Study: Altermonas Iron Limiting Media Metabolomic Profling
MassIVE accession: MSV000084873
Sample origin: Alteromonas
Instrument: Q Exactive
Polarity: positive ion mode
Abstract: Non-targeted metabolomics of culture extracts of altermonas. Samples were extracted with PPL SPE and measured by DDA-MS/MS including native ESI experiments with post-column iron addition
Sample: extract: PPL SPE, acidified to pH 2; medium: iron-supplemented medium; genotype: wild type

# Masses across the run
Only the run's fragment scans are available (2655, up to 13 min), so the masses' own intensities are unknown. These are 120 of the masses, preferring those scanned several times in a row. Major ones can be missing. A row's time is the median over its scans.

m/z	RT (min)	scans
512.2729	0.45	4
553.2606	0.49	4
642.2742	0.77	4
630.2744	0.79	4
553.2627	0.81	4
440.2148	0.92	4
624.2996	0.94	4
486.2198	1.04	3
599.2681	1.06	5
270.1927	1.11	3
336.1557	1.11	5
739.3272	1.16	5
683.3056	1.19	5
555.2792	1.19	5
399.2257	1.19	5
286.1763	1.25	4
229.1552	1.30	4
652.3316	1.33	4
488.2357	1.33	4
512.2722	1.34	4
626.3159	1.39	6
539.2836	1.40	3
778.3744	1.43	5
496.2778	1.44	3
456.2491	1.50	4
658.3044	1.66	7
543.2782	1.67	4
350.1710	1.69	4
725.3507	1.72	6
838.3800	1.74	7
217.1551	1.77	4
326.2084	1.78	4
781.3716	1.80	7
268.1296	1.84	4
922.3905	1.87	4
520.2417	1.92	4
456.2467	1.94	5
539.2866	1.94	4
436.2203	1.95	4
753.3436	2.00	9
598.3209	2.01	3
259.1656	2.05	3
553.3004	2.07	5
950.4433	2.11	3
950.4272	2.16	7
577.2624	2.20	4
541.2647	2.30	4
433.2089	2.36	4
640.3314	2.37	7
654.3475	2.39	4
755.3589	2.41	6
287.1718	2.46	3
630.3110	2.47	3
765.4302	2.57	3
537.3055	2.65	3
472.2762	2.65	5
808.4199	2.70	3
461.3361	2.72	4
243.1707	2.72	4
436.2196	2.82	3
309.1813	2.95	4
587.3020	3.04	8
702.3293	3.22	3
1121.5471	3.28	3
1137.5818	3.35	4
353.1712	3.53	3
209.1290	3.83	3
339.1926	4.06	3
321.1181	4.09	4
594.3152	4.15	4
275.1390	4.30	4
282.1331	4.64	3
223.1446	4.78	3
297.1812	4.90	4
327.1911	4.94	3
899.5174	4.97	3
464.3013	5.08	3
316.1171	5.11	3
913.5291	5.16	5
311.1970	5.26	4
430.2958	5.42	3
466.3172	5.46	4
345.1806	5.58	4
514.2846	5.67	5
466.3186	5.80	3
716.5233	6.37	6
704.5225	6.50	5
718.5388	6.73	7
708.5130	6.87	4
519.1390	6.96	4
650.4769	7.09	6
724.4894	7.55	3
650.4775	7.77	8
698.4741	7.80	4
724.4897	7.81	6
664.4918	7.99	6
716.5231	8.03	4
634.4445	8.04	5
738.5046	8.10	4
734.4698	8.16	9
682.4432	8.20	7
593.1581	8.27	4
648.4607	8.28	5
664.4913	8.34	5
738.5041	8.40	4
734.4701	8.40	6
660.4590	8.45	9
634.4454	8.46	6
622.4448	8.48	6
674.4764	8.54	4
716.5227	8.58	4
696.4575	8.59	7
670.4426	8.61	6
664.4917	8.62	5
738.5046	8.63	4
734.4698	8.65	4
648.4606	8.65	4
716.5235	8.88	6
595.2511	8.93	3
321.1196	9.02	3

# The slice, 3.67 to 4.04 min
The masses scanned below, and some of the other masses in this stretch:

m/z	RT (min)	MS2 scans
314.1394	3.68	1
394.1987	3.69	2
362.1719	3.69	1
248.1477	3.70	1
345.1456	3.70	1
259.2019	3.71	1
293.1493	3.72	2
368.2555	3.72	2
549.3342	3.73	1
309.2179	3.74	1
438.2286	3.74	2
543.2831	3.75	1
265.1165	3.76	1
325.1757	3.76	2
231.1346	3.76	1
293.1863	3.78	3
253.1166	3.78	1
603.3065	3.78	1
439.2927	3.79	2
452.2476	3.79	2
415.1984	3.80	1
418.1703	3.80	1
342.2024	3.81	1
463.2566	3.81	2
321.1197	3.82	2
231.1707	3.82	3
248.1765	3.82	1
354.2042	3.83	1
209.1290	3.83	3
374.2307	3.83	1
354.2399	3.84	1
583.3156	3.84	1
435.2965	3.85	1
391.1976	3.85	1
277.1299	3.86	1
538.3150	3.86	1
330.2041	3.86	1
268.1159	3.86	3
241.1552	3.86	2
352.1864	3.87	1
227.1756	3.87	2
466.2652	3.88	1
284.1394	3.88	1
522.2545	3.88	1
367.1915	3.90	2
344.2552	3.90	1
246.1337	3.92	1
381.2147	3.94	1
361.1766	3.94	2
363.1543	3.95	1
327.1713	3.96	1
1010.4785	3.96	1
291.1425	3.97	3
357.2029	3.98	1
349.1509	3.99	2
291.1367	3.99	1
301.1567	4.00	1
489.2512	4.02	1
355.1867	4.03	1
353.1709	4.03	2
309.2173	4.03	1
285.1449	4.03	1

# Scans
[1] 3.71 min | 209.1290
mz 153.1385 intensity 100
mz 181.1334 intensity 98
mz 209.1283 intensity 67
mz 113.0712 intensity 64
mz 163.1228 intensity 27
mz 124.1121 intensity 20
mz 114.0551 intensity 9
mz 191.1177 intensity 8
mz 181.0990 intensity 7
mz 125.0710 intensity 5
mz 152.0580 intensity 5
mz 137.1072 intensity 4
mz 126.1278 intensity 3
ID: Composition C11H17N2O2+; not identified further. Confidence 0.94.
Fragment ions:
m/z 209.1283 C11H17N2O2+ precursor
m/z 191.1177 C11H15N2O+ loss of H2O
m/z 181.1334 C10H17N2O+ loss of CO
m/z 163.1228 C10H15N2+ loss of CH2O2
m/z 153.1385 C9H17N2+ loss of C2O2
m/z 125.0710 C6H9N2O+ loss of C5H8O
m/z 124.1121 C8H14N+ loss of C3H3NO2
m/z 114.0551 C5H8NO2+ loss of C6H9N
m/z 113.0712 C5H9N2O+ loss of C6H8O

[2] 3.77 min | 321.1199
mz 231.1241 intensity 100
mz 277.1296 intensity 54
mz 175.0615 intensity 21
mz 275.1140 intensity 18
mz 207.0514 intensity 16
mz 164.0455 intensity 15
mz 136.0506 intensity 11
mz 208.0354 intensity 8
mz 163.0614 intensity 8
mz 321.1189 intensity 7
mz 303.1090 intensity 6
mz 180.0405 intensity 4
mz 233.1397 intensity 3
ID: Ion C14H17N4O5+, likely [M+H]+ of C14H16N4O5; structure open. Confidence 1.00. Likely class: Carboxylic acids and derivatives.
Fragment ions:
m/z 321.1189 C14H17N4O5+ precursor
m/z 303.1090 C14H15N4O4+ loss of H2O
m/z 277.1296 C13H17N4O3+ loss of CO2
m/z 275.1140 C13H15N4O3+ loss of CH2O2
m/z 231.1241 C12H15N4O+ loss of C2H2O4
m/z 208.0354 C8H6N3O4+ loss of C6H11NO
m/z 207.0514 C8H7N4O3+ loss of C6H10O2
m/z 175.0615 C8H7N4O+ loss of C6H10O4
m/z 164.0455 C7H6N3O2+ loss of C7H11NO3
m/z 163.0614 C7H7N4O+ loss of C7H10O4
m/z 136.0506 C6H6N3O+ loss of C8H11NO4

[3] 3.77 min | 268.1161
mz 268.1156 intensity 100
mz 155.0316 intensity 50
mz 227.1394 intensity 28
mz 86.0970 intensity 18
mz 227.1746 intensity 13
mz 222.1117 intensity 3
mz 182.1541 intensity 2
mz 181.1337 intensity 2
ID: Ion C11H19NNaO5+, likely [M+Na]+ of C11H19NO5; structure open. Another ion of the same compound would help confirm this. Confidence 0.78.
Fragment ions:
m/z 268.1156 C11H19NNaO5+ precursor
m/z 155.0316 C5H8NaO4+ loss of C6H11NO
m/z 86.0970 C5H12N+ loss of C6H7NaO5

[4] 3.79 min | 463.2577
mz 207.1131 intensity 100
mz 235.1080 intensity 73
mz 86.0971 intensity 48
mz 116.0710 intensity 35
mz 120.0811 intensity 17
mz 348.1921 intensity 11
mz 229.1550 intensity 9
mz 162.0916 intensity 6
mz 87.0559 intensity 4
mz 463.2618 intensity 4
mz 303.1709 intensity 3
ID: Ion C23H35N4O6+, likely [M+H]+ of C23H34N4O6; structure open. Confidence 1.00.
Candidates for C23H34N4O6 [M+H]+, with the chance of each:
CCC(C)C(NC(=O)C(Cc1ccccc1)NC(=O)C(N)CO)C(=O)N1CCCC1C(=O)O (in silico) (0.07)
CC(C)CC(NC(=O)C(Cc1ccccc1)NC(=O)C(N)CO)C(=O)N1CCCC1C(=O)O (in silico) (0.07)
something else (0.86)
Fragment ions:
m/z 348.1921 C18H26N3O4+ loss of C5H9NO2
m/z 235.1080 C12H15N2O3+
m/z 229.1550 C11H21N2O3+
m/z 207.1131 C11H15N2O2+
m/z 162.0916 C10H12NO+
m/z 120.0811 C8H10N+
m/z 116.0710 C5H10NO2+
m/z 87.0559 C3H7N2O+
m/z 86.0971 C5H12N+

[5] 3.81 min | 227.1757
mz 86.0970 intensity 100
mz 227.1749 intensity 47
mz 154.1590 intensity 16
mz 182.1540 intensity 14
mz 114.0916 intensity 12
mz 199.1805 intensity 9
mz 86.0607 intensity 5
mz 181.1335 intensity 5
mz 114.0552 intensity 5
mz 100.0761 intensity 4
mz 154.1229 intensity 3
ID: Composition C12H23N2O2+; not identified further. Confidence 1.00. Likely class: Carboxylic acids and derivatives.
Fragment ions:
m/z 227.1749 C12H23N2O2+ precursor
m/z 199.1805 C11H23N2O+ loss of CO
m/z 182.1540 C11H20NO+ loss of CH3NO
m/z 181.1335 C10H17N2O+ loss of C2H6O
m/z 154.1590 C10H20N+ loss of C2H3NO2
m/z 114.0916 C6H12NO+ loss of C6H11NO
m/z 114.0552 C5H8NO2+ loss of C7H15N
m/z 86.0970 C5H12N+ loss of C7H11NO2
m/z 86.0607 C4H8NO+ loss of C8H15NO

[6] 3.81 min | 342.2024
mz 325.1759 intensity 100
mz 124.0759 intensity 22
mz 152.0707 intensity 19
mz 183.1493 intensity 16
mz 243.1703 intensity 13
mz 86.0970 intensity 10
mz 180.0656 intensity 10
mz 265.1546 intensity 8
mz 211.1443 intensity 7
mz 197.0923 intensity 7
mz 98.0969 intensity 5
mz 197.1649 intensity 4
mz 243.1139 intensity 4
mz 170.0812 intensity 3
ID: Composition C16H28N3O5+; not identified further. Confidence 0.96. Likely class: Carboxylic acids and derivatives.
Fragment ions:
m/z 325.1759 C16H25N2O5+ loss of NH3
m/z 265.1546 C14H21N2O3+ loss of C2H7NO2
m/z 243.1703 C12H23N2O3+ loss of C4H5NO2
m/z 211.1443 C11H19N2O2+ loss of C5H9NO3
m/z 197.1649 C11H21N2O+ loss of C5H7NO4
m/z 197.0923 C9H13N2O3+ loss of C7H15NO2
m/z 183.1493 C10H19N2O+ loss of C6H9NO4
m/z 180.0656 C9H10NO3+ loss of C7H18N2O2
m/z 152.0707 C8H10NO2+ loss of C8H18N2O3
m/z 124.0759 C7H10NO+
m/z 98.0969 C6H12N+
m/z 86.0970 C5H12N+

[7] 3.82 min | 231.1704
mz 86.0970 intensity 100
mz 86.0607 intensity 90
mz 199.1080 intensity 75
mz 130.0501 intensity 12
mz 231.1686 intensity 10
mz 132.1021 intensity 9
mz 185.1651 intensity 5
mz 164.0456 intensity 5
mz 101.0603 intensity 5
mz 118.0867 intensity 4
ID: Ion C11H23N2O3+, likely [M+H]+ of C11H22N2O3; structure open. Confidence 0.97.
Fragment ions:
m/z 231.1686 C11H23N2O3+ precursor
m/z 185.1651 C10H21N2O+ loss of CH2O2
m/z 132.1021 C6H14NO2+ loss of C5H9NO
m/z 130.0501 C5H8NO3+ loss of C6H15N
m/z 101.0603 C5H9O2+ loss of C6H14N2O
m/z 86.0970 C5H12N+ loss of C6H11NO3
m/z 86.0607 C4H8NO+ loss of C7H15NO2

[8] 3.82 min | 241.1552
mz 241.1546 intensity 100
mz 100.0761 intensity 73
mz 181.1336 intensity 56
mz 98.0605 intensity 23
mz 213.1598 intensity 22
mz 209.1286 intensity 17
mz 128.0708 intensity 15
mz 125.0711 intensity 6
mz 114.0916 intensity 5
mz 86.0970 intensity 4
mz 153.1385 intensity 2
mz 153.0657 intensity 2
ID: Ion C12H21N2O3+, likely [M+H]+ of C12H20N2O3; structure open. Confidence 0.85.
Candidates for C12H20N2O3 [M+H]+, with the chance of each:
Gallaecimonamide B, COC12CCCN1C(=O)C(CC(C)C)NC2=O (0.21)
Methylcordysinin A, COC1CCC2C(=O)NC(CC(C)C)C(=O)N12 (0.13)
something else (0.66)
Fragment ions:
m/z 241.1546 C12H21N2O3+ precursor
m/z 213.1598 C11H21N2O2+ loss of CO
m/z 209.1286 C11H17N2O2+ loss of CH4O
m/z 181.1336 C10H17N2O+ loss of C2H4O2
m/z 128.0708 C6H10NO2+ loss of C6H11NO
m/z 125.0711 C6H9N2O+ loss of C6H12O2
m/z 114.0916 C6H12NO+ loss of C6H9NO2
m/z 100.0761 C5H10NO+ loss of C7H11NO2
m/z 98.0605 C5H8NO+ loss of C7H13NO2
m/z 86.0970 C5H12N+ loss of C7H9NO3

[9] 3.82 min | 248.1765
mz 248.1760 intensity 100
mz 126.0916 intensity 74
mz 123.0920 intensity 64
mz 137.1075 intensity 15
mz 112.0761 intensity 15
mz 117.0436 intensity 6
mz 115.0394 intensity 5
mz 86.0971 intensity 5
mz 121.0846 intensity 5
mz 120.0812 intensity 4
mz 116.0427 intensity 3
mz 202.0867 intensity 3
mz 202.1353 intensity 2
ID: Composition C14H22N3O+; not identified further. Confidence 0.97.
Fragment ions:
m/z 248.1760 C14H22N3O+ precursor
m/z 137.1075 C8H13N2+ loss of C6H9NO
m/z 126.0916 C7H12NO+ loss of C7H10N2
m/z 123.0920 C7H11N2+ loss of C7H11NO
m/z 120.0812 C8H10N+ loss of C6H12N2O
m/z 112.0761 C6H10NO+ loss of C8H12N2
m/z 86.0971 C5H12N+ loss of C9H10N2O

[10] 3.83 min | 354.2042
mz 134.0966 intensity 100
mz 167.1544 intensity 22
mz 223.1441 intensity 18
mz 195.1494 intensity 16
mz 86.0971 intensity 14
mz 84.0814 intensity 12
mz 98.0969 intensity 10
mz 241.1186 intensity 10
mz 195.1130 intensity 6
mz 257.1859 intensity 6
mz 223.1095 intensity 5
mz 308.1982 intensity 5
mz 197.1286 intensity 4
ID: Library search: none. Candidate ion formulas, none certain: C17H28N3O5+ 0.58. The first would be C17H27N3O5 as [M+H]+. If C17H28N3O5+: assigned product ions: 308.1982 C16H26N3O3+, 257.1859 C13H25N2O3+, 241.1186 C11H17N2O4+, 223.1441 C12H19N2O2+, 197.1286 C10H17N2O2+, 195.1494 C11H19N2O+, 195.1130 C10H15N2O2+, 167.1544 C10H19N2+, 134.0966 C9H12N+, 98.0969 C6H12N+, 86.0971 C5H12N+, 84.0814 C5H10N+.

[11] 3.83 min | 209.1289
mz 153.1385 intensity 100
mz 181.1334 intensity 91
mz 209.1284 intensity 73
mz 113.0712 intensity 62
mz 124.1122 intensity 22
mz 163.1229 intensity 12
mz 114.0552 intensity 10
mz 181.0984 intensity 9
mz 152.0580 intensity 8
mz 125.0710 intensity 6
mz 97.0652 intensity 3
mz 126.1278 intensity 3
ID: Composition C11H17N2O2+; not identified further. Confidence 0.94.
Fragment ions:
m/z 209.1284 C11H17N2O2+ precursor
m/z 181.1334 C10H17N2O+ loss of CO
m/z 181.0984 C9H13N2O2+ loss of C2H4
m/z 163.1229 C10H15N2+ loss of CH2O2
m/z 153.1385 C9H17N2+ loss of C2O2
m/z 125.0710 C6H9N2O+ loss of C5H8O
m/z 124.1122 C8H14N+ loss of C3H3NO2
m/z 114.0552 C5H8NO2+ loss of C6H9N
m/z 113.0712 C5H9N2O+ loss of C6H8O

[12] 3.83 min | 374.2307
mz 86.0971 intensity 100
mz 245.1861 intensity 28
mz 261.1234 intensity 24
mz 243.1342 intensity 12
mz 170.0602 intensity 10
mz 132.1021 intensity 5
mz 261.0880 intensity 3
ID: Tentatively CC(C)CC(NC(=O)C(CC(C)C)NC(=O)CCC(N)C(=O)O)C(=O)O or a related isomer (C17H31N3O6, [M+H]+). Confidence 0.51.
Candidates for C17H31N3O6 [M+H]+, with the chance of each:
CC(C)CC(NC(=O)C(CC(C)C)NC(=O)CCC(N)C(=O)O)C(=O)O (0.41)
CCCCC(NC(=O)C(CC(C)C)NC(=O)CCC(N)C(=O)O)C(=O)O (0.04)
something else (0.55)
Fragment ions:
m/z 261.1234 C14H17N2O3+
m/z 245.1861 C12H25N2O3+ loss of C5H7NO3
m/z 243.1342 C11H19N2O4+ loss of C6H13NO2
m/z 170.0602 C11H8NO+
m/z 132.1021 C6H14NO2+
m/z 86.0971 C5H12N+

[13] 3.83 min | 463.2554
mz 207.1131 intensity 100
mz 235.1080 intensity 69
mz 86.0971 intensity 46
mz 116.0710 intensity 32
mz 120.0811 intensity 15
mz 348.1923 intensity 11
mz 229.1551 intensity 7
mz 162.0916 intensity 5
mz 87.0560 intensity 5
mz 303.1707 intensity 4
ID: Ion C23H35N4O6+, likely [M+H]+ of C23H34N4O6; structure open. Confidence 1.00. Likely class: Polypeptides.
Candidates for C23H34N4O6 [M+H]+, with the chance of each:
CCC(C)C(NC(=O)C(Cc1ccccc1)NC(=O)C(N)CO)C(=O)N1CCCC1C(=O)O (in silico) (0.07)
CC(C)CC(NC(=O)C(Cc1ccccc1)NC(=O)C(N)CO)C(=O)N1CCCC1C(=O)O (in silico) (0.07)
something else (0.86)
Fragment ions:
m/z 348.1923 C18H26N3O4+ loss of C5H9NO2
m/z 303.1707 C17H23N2O3+ loss of C6H12N2O3
m/z 235.1080 C12H15N2O3+
m/z 229.1551 C11H21N2O3+
m/z 207.1131 C11H15N2O2+
m/z 162.0916 C10H12NO+
m/z 120.0811 C8H10N+
m/z 116.0710 C5H10NO2+
m/z 87.0560 C3H7N2O+
m/z 86.0971 C5H12N+

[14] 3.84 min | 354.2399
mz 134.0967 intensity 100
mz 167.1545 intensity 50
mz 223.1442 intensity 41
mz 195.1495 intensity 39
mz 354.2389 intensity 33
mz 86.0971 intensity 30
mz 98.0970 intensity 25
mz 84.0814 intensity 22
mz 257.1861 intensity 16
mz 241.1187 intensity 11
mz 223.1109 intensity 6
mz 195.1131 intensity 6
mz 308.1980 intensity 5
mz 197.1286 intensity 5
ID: Best ion formula, uncertain: C18H32N3O4+. A better scan would help confirm this. Confidence 0.69.
Fragment ions:
m/z 354.2389 C18H32N3O4+ precursor
m/z 308.1980 C16H26N3O3+ loss of C2H6O
m/z 257.1861 C13H25N2O3+ loss of C5H7NO
m/z 241.1187 C11H17N2O4+ loss of C7H15N
m/z 223.1442 C12H19N2O2+ loss of C6H13NO2
m/z 197.1286 C10H17N2O2+ loss of C8H15NO2
m/z 195.1495 C11H19N2O+ loss of C7H13NO3
m/z 195.1131 C10H15N2O2+ loss of C8H17NO2
m/z 167.1545 C10H19N2+ loss of C8H13NO4
m/z 134.0967 C9H12N+
m/z 98.0970 C6H12N+
m/z 86.0971 C5H12N+
m/z 84.0814 C5H10N+

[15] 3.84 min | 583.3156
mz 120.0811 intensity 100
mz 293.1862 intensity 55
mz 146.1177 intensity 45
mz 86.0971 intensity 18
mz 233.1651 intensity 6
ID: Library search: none. No formula scored well. By mass alone: 146.1177 C7H16NO2+, 120.0811 C8H10N+, 86.0971 C5H12N+. Commonly read as 120.0811 (phenylalanine immonium), 86.0971 (leucine or isoleucine immonium), though other structures fit.

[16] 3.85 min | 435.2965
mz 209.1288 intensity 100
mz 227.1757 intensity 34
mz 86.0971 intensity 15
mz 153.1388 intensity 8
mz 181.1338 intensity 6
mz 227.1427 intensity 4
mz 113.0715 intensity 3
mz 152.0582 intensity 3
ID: Best ion formula, uncertain: C23H39N4O4+. Another ion of the same compound would help confirm this. Confidence 0.70.
Fragment ions:
m/z 227.1757 C12H23N2O2+
m/z 209.1288 C11H17N2O2+
m/z 181.1338 C10H17N2O+
m/z 153.1388 C9H17N2+
m/z 86.0971 C5H12N+

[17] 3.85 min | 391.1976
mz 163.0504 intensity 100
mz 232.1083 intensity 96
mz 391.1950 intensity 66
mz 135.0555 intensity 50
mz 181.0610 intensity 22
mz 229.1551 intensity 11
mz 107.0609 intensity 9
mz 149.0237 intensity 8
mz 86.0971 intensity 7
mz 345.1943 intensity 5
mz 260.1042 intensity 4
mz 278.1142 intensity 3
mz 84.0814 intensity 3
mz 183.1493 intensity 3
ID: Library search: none. Candidate ion formulas, none certain: C19H27N4O5+ 0.57. The first would be C19H26N4O5 as [M+H]+. If C19H27N4O5+: assigned ions: 345.1943 C18H25N4O3+, 260.1042 C13H14N3O3+, 232.1083 C12H14N3O2+, 229.1551 C11H21N2O3+, 181.0610 C8H9N2O3+, 163.0504 C8H7N2O2+, 149.0237 C8H5O3+, 135.0555 C7H7N2O+, 107.0609 C6H7N2+, 86.0971 C5H12N+.

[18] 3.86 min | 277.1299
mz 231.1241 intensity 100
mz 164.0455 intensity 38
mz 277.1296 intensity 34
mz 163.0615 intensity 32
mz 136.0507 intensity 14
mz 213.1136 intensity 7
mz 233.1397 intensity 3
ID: Composition C13H17N4O3+; not identified further. Confidence 0.95. Likely class: Carboxylic acids and derivatives.
Fragment ions:
m/z 277.1296 C13H17N4O3+ precursor
m/z 231.1241 C12H15N4O+ loss of CH2O2
m/z 213.1136 C12H13N4+ loss of CH2O2 + H2O
m/z 164.0455 C7H6N3O2+ loss of C6H11NO
m/z 163.0615 C7H7N4O+ loss of C6H10O2
m/z 136.0507 C6H6N3O+ loss of C7H11NO2

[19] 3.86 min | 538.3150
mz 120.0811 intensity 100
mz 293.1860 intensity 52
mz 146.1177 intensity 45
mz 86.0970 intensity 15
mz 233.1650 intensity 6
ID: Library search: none. No formula scored well. By mass alone: 120.0811 C8H10N+, 86.0970 C5H12N+. Commonly read as 120.0811 (phenylalanine immonium), 86.0970 (leucine or isoleucine immonium), though other structures fit.

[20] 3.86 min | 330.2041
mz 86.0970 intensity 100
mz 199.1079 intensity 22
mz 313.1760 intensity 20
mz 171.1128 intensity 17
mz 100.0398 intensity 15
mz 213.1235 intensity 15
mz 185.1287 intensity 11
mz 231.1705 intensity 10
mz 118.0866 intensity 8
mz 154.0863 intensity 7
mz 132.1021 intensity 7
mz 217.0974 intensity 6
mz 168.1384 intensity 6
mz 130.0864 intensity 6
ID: Ion C15H28N3O5+, likely [M+H]+ of C15H27N3O5; structure open. Confidence 0.73.
Fragment ions:
m/z 313.1760 C15H25N2O5+ loss of NH3
m/z 231.1705 C11H23N2O3+ loss of C4H5NO2
m/z 217.0974 C12H13N2O2+
m/z 213.1235 C10H17N2O3+ loss of C5H11NO2
m/z 199.1079 C9H15N2O3+ loss of C6H13NO2
m/z 185.1287 C9H17N2O2+ loss of C6H11NO3
m/z 171.1128 C8H15N2O2+ loss of C7H13NO3
m/z 168.1384 C10H18NO+ loss of C5H10N2O4
m/z 154.0863 C8H12NO2+ loss of C7H16N2O3
m/z 132.1021 C6H14NO2+ loss of C9H14N2O3
m/z 130.0864 C6H12NO2+
m/z 118.0866 C5H12NO2+
m/z 100.0398 C4H6NO2+
m/z 86.0970 C5H12N+

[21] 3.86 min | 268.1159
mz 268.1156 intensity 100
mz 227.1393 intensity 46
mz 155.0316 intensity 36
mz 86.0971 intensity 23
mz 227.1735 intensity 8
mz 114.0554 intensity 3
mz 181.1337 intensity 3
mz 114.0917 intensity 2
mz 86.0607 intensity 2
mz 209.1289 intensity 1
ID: Ion C11H19NNaO5+, likely [M+Na]+ of C11H19NO5; structure open. Another ion of the same compound would help confirm this. Confidence 0.91.
Fragment ions:
m/z 268.1156 C11H19NNaO5+ precursor
m/z 155.0316 C5H8NaO4+ loss of C6H11NO
m/z 114.0917 C6H12NO+ loss of C5H7NaO4
m/z 114.0554 C5H8NO2+ loss of C6H11NaO3
m/z 86.0971 C5H12N+ loss of C6H7NaO5
m/z 86.0607 C4H8NO+ loss of C7H11NaO4

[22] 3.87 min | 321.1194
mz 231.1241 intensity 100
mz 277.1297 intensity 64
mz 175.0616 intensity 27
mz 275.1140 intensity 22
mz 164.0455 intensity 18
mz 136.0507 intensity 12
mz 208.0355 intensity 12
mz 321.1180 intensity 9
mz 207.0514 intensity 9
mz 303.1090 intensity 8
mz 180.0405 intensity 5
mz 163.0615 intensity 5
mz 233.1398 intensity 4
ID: Ion C14H17N4O5+, likely [M+H]+ of C14H16N4O5; structure open. Confidence 1.00. Likely class: Carboxylic acids and derivatives.
Fragment ions:
m/z 321.1180 C14H17N4O5+ precursor
m/z 303.1090 C14H15N4O4+ loss of H2O
m/z 277.1297 C13H17N4O3+ loss of CO2
m/z 275.1140 C13H15N4O3+ loss of CH2O2
m/z 231.1241 C12H15N4O+ loss of C2H2O4
m/z 208.0355 C8H6N3O4+ loss of C6H11NO
m/z 207.0514 C8H7N4O3+ loss of C6H10O2
m/z 180.0405 C7H6N3O3+ loss of C7H11NO2
m/z 175.0616 C8H7N4O+ loss of C6H10O4
m/z 164.0455 C7H6N3O2+ loss of C7H11NO3
m/z 163.0615 C7H7N4O+ loss of C7H10O4
m/z 136.0507 C6H6N3O+ loss of C8H11NO4

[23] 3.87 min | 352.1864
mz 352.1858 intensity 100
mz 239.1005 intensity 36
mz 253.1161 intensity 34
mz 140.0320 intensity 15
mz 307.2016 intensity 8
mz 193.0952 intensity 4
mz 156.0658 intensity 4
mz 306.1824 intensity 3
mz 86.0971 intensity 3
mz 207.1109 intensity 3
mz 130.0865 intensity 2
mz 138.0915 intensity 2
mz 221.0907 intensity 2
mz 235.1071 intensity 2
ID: Elutes with scan 20, and together they fit one molecule, C15H27N3O5, as [M+H]+ there and [M+Na]+ here. That would make the ion C15H27N3NaO5+.
Fragment ions:
m/z 352.1858 C15H27N3NaO5+ precursor
m/z 253.1161 C10H18N2NaO4+ loss of C5H9NO
m/z 239.1005 C9H16N2NaO4+ loss of C6H11NO
m/z 235.1071 C12H15N2O3+
m/z 221.0907 C9H14N2NaO3+ loss of C6H13NO2
m/z 207.1109 C9H16N2NaO2+ loss of C6H11NO3
m/z 193.0952 C8H14N2NaO2+ loss of C7H13NO3
m/z 156.0658 C7H10NO3+ loss of C8H17N2NaO2
m/z 140.0320 C4H7NNaO3+
m/z 138.0915 C8H12NO+
m/z 130.0865 C6H12NO2+
m/z 86.0971 C5H12N+

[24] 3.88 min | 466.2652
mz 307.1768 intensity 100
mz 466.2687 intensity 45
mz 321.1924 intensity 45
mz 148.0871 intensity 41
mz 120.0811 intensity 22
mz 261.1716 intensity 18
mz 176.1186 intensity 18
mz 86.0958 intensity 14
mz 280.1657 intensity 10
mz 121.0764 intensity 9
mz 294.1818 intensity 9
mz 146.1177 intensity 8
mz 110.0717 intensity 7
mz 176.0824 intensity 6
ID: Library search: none. No formula scored well. By mass alone: 148.0871 C8H10N3+, 146.1177 C7H16NO2+, 121.0764 C7H9N2+, 120.0811 C8H10N+. Commonly read as 120.0811 (phenylalanine immonium), though other structures fit.

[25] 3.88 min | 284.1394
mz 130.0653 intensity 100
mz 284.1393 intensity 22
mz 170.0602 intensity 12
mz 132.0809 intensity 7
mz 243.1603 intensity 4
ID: [M+H]+, C16H17N3O2, O=C1NC(Cc2c[nH]c3ccccc23)C(=O)N2CCCC12, cyclo(L-Trp-L-Pro) [level 2].
Fragment ions:
m/z 284.1393 C16H18N3O2+ precursor
m/z 170.0602 C11H8NO+ loss of C5H10N2O
m/z 132.0809 C9H10N+ loss of C7H8N2O2
m/z 130.0653 C9H8N+ indolylmethyl (quinolinium)

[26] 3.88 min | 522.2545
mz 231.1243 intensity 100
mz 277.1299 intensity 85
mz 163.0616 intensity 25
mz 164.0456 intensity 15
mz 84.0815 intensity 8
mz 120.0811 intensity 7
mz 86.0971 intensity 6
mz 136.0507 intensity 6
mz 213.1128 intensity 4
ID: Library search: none. No formula scored well. By mass alone: 120.0811 C8H10N+, 86.0971 C5H12N+, 84.0815 C5H10N+.

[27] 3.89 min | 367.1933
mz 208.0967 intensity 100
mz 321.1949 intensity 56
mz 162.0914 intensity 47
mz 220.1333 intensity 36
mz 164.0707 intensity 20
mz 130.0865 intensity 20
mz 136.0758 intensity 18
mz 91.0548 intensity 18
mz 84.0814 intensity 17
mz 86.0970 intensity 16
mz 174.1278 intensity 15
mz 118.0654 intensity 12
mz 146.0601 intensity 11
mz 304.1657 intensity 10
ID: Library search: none. No formula scored well. By mass alone: 174.1278 C12H16N+, 136.0758 C8H10NO+, 130.0865 C6H12NO2+, 118.0654 C8H8N+, 91.0548 C7H7+, 86.0970 C5H12N+, 84.0814 C5H10N+. Commonly read as 136.0758 (tyrosine immonium), 91.0548 (benzyl or tropylium), 86.0970 (leucine or isoleucine immonium), though other structures fit.

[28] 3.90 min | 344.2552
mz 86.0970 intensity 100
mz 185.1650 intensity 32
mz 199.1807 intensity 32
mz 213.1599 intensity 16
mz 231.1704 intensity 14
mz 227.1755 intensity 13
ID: Tentatively Val-Leu-Ile, CCC(C)C(NC(=O)C(CC(C)C)NC(=O)C(N)C(C)C)C(=O)O or a related isomer (C17H33N3O4, [M+H]+). Confidence 0.51.
Fragment ions:
m/z 231.1704 C11H23N2O3+ loss of C6H11NO
m/z 227.1755 C12H23N2O2+ loss of C5H11NO2
m/z 213.1599 C11H21N2O2+ loss of C6H13NO2
m/z 199.1807 C11H23N2O+ loss of C6H11NO3
m/z 185.1650 C10H21N2O+ loss of C7H13NO3
m/z 86.0970 C5H12N+

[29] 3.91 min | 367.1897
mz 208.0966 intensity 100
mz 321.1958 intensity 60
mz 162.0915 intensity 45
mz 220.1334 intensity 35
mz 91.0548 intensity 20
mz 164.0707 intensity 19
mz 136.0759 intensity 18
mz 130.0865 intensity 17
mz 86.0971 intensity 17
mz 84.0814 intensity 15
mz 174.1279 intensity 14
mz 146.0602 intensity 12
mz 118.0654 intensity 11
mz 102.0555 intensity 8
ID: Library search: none. Candidate ion formulas, none certain: C18H28ClN4O2+ 0.19. By mass alone: 174.1279 C12H16N+, 136.0759 C8H10NO+, 130.0865 C6H12NO2+, 118.0654 C8H8N+, 102.0555 C4H8NO2+, 91.0548 C7H7+, 86.0971 C5H12N+, 84.0814 C5H10N+. Commonly read as 136.0759 (tyrosine immonium), 91.0548 (benzyl or tropylium), 86.0971 (leucine or isoleucine immonium), though other structures fit.

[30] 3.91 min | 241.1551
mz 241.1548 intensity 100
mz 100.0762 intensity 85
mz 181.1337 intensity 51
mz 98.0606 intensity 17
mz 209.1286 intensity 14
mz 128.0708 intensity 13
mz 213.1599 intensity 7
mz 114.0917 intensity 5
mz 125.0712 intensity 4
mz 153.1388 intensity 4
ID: Ion C12H21N2O3+, likely [M+H]+ of C12H20N2O3; structure open. Confidence 0.85.
Candidates for C12H20N2O3 [M+H]+, with the chance of each:
Gallaecimonamide B, COC12CCCN1C(=O)C(CC(C)C)NC2=O (0.21)
Methylcordysinin A, COC1CCC2C(=O)NC(CC(C)C)C(=O)N12 (0.13)
something else (0.66)
Fragment ions:
m/z 241.1548 C12H21N2O3+ precursor
m/z 213.1599 C11H21N2O2+ loss of CO
m/z 209.1286 C11H17N2O2+ loss of CH4O
m/z 181.1337 C10H17N2O+ loss of C2H4O2
m/z 153.1388 C9H17N2+ loss of C3H4O3
m/z 128.0708 C6H10NO2+ loss of C6H11NO
m/z 125.0712 C6H9N2O+ loss of C6H12O2
m/z 114.0917 C6H12NO+ loss of C6H9NO2
m/z 100.0762 C5H10NO+ loss of C7H11NO2
m/z 98.0606 C5H8NO+ loss of C7H13NO2

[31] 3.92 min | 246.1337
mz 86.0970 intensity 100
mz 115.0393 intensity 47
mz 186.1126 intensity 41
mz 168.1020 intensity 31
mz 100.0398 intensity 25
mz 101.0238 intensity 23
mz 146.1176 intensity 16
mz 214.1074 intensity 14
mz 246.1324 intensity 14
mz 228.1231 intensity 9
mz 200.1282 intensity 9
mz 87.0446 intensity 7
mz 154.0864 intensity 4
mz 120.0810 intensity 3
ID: Comes out with scan 3, and together they fit one molecule, C11H19NO5, as [M+Na]+ there and [M+H]+ here. So this ion is probably C11H20NO5+.
Fragment ions:
m/z 246.1324 C11H20NO5+ precursor
m/z 228.1231 C11H18NO4+ loss of H2O
m/z 214.1074 C10H16NO4+ loss of CH4O
m/z 200.1282 C10H18NO3+ loss of CH2O2
m/z 186.1126 C9H16NO3+ loss of C2H4O2
m/z 168.1020 C9H14NO2+ loss of C2H6O3
m/z 146.1176 C7H16NO2+ loss of C4H4O3
m/z 115.0393 C5H7O3+ loss of C6H13NO2
m/z 101.0238 C4H5O3+ loss of C7H15NO2
m/z 100.0398 C4H6NO2+ loss of C7H14O3
m/z 87.0446 C4H7O2+ loss of C7H13NO3
m/z 86.0970 C5H12N+ loss of C6H8O5

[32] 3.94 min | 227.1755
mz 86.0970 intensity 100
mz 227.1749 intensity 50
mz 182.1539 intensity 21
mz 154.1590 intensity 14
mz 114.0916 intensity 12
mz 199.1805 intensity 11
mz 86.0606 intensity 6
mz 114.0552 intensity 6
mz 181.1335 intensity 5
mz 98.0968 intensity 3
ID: Composition C12H23N2O2+; not identified further. Confidence 1.00.
Fragment ions:
m/z 227.1749 C12H23N2O2+ precursor
m/z 199.1805 C11H23N2O+ loss of CO
m/z 182.1539 C11H20NO+ loss of CH3NO
m/z 181.1335 C10H17N2O+ loss of C2H6O
m/z 154.1590 C10H20N+ loss of C2H3NO2
m/z 114.0916 C6H12NO+ loss of C6H11NO
m/z 114.0552 C5H8NO2+ loss of C7H15N
m/z 86.0970 C5H12N+ loss of C7H11NO2
m/z 86.0606 C4H8NO+ loss of C8H15NO

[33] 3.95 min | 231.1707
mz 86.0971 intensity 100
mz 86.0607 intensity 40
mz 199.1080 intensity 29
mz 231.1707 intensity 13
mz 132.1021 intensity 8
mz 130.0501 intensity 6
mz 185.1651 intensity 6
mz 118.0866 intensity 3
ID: Ion C11H23N2O3+, likely [M+H]+ of C11H22N2O3; structure open. Confidence 0.98. Likely class: Carboxylic acids and derivatives.
Fragment ions:
m/z 231.1707 C11H23N2O3+ precursor
m/z 185.1651 C10H21N2O+ loss of CH2O2
m/z 132.1021 C6H14NO2+ loss of C5H9NO
m/z 130.0501 C5H8NO3+ loss of C6H15N
m/z 86.0971 C5H12N+ loss of C6H11NO3
m/z 86.0607 C4H8NO+ loss of C7H15NO2

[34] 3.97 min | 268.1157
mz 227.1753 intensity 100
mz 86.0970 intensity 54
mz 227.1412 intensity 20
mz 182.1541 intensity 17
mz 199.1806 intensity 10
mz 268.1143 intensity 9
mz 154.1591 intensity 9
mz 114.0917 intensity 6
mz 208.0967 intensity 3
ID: Composition C11H19NNaO5+; not identified further. Another ion of the same compound would help confirm this. Some main peaks are unassigned, so the spectrum may be mixed.

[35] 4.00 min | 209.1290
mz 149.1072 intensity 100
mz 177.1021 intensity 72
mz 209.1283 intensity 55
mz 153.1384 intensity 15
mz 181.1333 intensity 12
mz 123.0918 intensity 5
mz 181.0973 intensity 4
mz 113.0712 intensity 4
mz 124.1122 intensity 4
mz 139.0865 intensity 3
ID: Best ion formula, uncertain: C11H17N2O2+. Confidence 0.70.
Fragment ions:
m/z 209.1283 C11H17N2O2+ precursor
m/z 181.1333 C10H17N2O+ loss of CO
m/z 177.1021 C10H13N2O+ loss of CH4O
m/z 153.1384 C9H17N2+ loss of C2O2
m/z 149.1072 C9H13N2+ loss of C2H4O2
m/z 123.0918 C7H11N2+ loss of C4H6O2

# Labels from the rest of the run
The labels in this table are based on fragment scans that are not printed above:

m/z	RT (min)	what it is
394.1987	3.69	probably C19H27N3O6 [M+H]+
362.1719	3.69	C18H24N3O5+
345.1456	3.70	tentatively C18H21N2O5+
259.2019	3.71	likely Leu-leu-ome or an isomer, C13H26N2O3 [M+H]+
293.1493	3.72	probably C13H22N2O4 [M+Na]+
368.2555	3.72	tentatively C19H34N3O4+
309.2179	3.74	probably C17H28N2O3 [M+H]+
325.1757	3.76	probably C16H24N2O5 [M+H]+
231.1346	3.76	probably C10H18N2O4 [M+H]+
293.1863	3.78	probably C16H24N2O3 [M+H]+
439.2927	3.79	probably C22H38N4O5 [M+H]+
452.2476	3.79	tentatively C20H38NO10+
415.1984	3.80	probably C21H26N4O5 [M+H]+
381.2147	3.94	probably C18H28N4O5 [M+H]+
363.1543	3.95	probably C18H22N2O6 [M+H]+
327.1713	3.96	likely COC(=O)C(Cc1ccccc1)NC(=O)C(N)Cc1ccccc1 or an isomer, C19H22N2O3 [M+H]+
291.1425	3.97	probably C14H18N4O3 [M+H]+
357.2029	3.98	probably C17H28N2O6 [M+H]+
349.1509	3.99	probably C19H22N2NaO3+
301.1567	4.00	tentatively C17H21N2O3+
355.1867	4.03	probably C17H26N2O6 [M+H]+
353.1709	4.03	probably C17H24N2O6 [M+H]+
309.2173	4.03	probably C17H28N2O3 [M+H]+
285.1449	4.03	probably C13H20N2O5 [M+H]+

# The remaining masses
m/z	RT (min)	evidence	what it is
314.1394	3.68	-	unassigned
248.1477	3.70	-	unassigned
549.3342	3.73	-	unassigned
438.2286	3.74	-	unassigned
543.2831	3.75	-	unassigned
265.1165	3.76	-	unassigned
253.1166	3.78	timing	probably [M+Na]+ of the molecule that gives 231.1346 (C10H18N2O4)
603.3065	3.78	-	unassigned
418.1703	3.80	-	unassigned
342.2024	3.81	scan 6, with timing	probably [M+NH4]+ of the molecule that gives 325.1757 (C16H24N2O5)
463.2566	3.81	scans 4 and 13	probably C23H34N4O6 [M+H]+
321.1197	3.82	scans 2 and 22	probably C14H16N4O5 [M+H]+
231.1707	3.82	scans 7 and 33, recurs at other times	probably C11H22N2O3 [M+H]+ (perhaps background, or a peak's tail)
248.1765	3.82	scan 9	C14H22N3O+
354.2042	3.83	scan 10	unassigned
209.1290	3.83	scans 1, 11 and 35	C11H17N2O2+
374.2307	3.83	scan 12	tentatively CC(C)CC(NC(=O)C(CC(C)C)NC(=O)CCC(N)C(=O)O)C(=O)O or an isomer, C17H31N3O6 [M+H]+
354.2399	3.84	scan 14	tentatively C18H32N3O4+
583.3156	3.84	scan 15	unassigned
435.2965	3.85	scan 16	tentatively C23H39N4O4+
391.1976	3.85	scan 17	unassigned
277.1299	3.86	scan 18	C13H17N4O3+
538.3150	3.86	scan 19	unassigned
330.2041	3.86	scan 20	probably C15H27N3O5 [M+H]+
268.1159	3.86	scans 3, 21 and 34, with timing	probably [M+Na]+ of the molecule that gives 246.1337 (C11H19NO5)
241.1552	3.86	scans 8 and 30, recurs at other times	probably C12H20N2O3 [M+H]+ (perhaps background, or a peak's tail)
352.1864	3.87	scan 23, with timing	probably [M+Na]+ of the molecule that gives 330.2041 (C15H27N3O5)
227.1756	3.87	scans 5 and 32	C12H23N2O2+
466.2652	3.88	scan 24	unassigned
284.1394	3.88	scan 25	putatively cyclo(L-Trp-L-Pro), C16H17N3O2 [M+H]+
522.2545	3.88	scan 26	unassigned
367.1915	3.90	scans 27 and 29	unassigned
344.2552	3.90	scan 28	tentatively Val-Leu-Ile or an isomer, C17H33N3O4 [M+H]+
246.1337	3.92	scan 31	probably C11H19NO5 [M+H]+
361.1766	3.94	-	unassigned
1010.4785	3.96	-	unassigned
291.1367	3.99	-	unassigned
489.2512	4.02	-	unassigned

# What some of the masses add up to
- At 3.76 min, 2 masses probably come from one molecule, C16H24N2O5: 325.1757 [M+H]+ and 342.2024 [M+NH4]+.
- At 3.76 min, 2 masses probably come from one molecule, C10H18N2O4: 231.1346 [M+H]+ and 253.1166 [M+Na]+.
- At 3.86 min, 2 masses probably come from one molecule, C15H27N3O5: 330.2041 [M+H]+ and 352.1864 [M+Na]+.
- At 3.92 min, 2 masses probably come from one molecule, C11H19NO5: 246.1337 [M+H]+ and 268.1159 [M+Na]+.